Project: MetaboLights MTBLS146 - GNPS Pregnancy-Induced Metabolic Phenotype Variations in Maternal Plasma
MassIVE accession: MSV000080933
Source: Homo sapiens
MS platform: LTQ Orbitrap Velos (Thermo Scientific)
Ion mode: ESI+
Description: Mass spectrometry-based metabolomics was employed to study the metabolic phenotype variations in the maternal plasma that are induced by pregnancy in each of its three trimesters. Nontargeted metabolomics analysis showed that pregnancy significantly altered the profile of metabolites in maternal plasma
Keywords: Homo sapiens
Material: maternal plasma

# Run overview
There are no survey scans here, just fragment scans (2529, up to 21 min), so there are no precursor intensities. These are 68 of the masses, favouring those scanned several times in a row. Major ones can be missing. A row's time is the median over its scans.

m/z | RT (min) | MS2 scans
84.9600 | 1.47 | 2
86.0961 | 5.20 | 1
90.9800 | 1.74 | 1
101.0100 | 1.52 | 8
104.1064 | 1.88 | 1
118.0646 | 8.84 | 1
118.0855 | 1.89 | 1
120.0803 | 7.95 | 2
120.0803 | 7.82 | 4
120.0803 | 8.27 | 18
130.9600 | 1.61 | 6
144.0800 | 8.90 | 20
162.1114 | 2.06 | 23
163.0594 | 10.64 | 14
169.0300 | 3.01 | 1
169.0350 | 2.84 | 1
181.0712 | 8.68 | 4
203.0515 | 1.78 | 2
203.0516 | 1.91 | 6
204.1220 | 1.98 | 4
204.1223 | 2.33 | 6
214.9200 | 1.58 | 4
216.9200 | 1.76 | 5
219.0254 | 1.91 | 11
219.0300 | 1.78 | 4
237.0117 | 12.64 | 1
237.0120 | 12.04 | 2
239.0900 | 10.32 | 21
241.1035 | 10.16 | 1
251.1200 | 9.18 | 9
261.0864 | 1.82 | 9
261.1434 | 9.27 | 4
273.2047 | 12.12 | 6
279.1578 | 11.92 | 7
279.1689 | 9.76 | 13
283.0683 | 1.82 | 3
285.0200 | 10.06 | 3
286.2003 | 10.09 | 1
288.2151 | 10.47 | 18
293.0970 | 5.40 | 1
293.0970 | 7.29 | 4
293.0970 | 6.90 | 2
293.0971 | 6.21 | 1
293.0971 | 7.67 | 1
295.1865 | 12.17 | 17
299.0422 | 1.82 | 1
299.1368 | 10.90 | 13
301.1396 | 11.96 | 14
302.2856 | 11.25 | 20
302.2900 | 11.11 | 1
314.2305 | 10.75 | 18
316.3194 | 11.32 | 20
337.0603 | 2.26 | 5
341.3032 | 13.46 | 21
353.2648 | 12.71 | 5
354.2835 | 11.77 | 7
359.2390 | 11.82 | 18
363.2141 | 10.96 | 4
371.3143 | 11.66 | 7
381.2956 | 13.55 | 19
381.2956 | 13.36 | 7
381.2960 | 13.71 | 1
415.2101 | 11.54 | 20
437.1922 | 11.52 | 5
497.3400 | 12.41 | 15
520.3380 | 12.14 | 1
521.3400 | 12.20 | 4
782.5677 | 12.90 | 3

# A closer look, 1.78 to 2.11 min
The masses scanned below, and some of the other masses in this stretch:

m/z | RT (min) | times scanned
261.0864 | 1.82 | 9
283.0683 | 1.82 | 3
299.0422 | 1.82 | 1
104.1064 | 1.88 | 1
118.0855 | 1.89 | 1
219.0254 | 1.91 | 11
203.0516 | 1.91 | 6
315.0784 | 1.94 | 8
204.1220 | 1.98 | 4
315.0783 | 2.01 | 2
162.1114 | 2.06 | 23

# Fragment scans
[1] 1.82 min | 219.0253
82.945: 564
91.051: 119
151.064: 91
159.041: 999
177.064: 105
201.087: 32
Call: Reads as inorganic or metal-containing ion. This scan alone may not settle the call. (p = 0.76)

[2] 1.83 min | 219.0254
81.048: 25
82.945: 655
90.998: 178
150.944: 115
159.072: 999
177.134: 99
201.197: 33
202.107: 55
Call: Reads as inorganic or metal-containing ion. This scan alone may not settle the call. (p = 0.77)

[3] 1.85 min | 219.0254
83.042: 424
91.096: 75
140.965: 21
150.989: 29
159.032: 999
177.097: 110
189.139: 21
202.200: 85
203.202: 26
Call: Reads as inorganic or metal-containing ion. This scan alone may not settle the call. (p = 0.76)

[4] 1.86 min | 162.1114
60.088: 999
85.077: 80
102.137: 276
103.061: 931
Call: Ion formula C7H16NO3+; adduct and structure open. This scan alone may not settle the call. Much of the strong signal is not assigned to this ion.

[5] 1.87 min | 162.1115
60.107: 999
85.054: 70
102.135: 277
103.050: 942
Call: Ion formula probably C7H16NO3+. This scan alone may not settle the call. Much of the strong signal is not assigned to this ion.

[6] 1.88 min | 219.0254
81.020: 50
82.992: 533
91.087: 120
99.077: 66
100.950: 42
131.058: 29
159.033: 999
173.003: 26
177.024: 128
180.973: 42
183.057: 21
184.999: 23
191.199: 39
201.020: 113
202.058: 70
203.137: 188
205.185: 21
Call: Reads as inorganic or metal-containing ion. This scan alone may not settle the call. (p = 0.77)

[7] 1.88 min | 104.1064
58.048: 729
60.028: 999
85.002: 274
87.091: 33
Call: Ion formula probably C5H14NO+. This scan alone may not settle the call. Much of the strong signal is not assigned to this ion.

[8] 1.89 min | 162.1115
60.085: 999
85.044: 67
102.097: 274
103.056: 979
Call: Ion formula C7H16NO3+; adduct and structure open. This scan alone may not settle the call. Much of the strong signal is not assigned to this ion.

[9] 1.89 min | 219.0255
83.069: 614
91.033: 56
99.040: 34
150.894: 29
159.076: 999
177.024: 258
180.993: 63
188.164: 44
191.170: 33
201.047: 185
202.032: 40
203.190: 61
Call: Reads as inorganic or metal-containing ion. This scan alone may not settle the call. (p = 0.77)

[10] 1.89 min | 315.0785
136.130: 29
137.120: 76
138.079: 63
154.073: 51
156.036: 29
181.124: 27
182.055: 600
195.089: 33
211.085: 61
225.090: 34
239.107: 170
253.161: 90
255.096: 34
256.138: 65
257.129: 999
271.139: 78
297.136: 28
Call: Ion formula probably C10H16N2NaO8+. This scan alone may not settle the call. Much of the strong signal is not assigned to this ion.

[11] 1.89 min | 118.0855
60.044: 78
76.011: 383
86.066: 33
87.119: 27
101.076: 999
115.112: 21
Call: Ion formula probably C5H12NO2+. This scan alone may not settle the call. Much of the strong signal is not assigned to this ion.

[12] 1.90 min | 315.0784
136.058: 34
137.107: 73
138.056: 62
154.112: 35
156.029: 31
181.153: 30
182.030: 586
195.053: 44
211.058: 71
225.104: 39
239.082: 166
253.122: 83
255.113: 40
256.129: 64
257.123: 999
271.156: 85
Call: Ion formula probably C10H16N2NaO8+. This scan alone may not settle the call. Much of the strong signal is not assigned to this ion.

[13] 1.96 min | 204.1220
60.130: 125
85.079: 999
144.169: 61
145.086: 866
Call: Ion formula C9H18NO4+; adduct and structure open. This scan alone may not settle the call. Much of the strong signal is not assigned to this ion.

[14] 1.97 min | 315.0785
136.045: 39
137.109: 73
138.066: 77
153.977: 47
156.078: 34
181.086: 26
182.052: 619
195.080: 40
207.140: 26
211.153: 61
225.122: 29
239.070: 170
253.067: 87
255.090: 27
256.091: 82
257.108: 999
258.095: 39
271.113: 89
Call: Ion formula C10H16N2NaO8+; adduct and structure open. This scan alone may not settle the call. Much of the strong signal is not assigned to this ion.

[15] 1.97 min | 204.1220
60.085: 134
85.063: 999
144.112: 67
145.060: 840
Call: Ion formula C9H18NO4+; adduct and structure open. This scan alone may not settle the call. Much of the strong signal is not assigned to this ion.

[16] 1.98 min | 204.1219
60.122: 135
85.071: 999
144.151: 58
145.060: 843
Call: Ion formula probably C9H18NO4+. This scan alone may not settle the call. Much of the strong signal is not assigned to this ion.

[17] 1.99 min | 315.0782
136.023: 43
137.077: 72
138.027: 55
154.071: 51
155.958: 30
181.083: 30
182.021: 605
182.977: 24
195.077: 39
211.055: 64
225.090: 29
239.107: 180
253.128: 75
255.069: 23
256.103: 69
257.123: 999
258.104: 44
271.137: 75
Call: Ion formula probably C10H16N2NaO8+. This scan alone may not settle the call. Much of the strong signal is not assigned to this ion.

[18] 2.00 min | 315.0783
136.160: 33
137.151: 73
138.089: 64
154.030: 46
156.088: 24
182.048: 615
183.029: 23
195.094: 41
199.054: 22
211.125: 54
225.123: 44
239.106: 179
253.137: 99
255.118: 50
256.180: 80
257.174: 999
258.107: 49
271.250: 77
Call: Ion formula C10H16N2NaO8+; adduct and structure open. This scan alone may not settle the call. Much of the strong signal is not assigned to this ion.

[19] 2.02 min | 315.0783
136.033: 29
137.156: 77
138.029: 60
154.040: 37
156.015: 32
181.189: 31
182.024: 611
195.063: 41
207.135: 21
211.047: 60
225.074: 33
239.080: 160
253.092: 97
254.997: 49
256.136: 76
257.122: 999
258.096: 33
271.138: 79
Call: Ion formula probably C10H16N2NaO8+. This scan alone may not settle the call. Much of the strong signal is not assigned to this ion.

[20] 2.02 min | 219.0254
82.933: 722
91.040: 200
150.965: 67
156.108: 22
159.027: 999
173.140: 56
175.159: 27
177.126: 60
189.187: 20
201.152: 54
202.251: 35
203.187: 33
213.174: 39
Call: Reads as inorganic or metal-containing ion. This scan alone may not settle the call. (p = 0.76)

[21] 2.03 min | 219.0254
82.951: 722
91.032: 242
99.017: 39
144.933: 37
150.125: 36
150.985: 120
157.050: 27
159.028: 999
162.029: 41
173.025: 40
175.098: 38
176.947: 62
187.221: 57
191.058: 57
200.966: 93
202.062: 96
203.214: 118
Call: Reads as inorganic or metal-containing ion. This scan alone may not settle the call. (p = 0.74)

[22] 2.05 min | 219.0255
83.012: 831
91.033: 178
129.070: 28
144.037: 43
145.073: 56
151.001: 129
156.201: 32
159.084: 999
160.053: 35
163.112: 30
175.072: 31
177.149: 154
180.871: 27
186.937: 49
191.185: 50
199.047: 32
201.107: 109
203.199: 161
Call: Reads as inorganic or metal-containing ion. This scan alone may not settle the call. (p = 0.75)

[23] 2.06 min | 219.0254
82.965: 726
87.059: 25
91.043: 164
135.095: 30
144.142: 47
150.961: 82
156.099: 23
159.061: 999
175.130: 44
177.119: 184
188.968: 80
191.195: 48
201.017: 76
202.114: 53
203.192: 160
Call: Reads as inorganic or metal-containing ion. This scan alone may not settle the call. (p = 0.76)

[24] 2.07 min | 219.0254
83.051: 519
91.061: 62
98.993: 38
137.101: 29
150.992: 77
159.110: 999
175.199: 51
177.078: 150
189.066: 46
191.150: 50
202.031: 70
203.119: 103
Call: Reads as inorganic or metal-containing ion. This scan alone may not settle the call. (p = 0.76)

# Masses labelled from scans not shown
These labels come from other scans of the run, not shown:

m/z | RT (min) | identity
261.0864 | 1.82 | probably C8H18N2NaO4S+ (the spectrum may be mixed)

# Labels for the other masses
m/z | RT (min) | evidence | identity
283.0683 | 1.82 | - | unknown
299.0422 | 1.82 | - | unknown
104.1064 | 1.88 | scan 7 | tentatively C5H14NO+ (the spectrum may be mixed)
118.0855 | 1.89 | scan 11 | tentatively C5H12NO2+ (the spectrum may be mixed)
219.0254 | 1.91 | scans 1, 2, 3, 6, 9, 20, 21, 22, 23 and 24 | probably an inorganic or metal-containing ion
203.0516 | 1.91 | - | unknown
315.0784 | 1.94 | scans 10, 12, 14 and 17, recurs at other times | tentatively C10H16N2NaO8+ (the spectrum may be mixed) (perhaps background, or a peak's tail)
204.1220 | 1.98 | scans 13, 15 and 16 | probably C9H18NO4+ (the spectrum may be mixed)
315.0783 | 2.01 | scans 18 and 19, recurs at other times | probably C10H16N2NaO8+ (the spectrum may be mixed) (perhaps background, or a peak's tail)
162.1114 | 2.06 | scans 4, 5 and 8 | probably C7H16NO3+ (the spectrum may be mixed)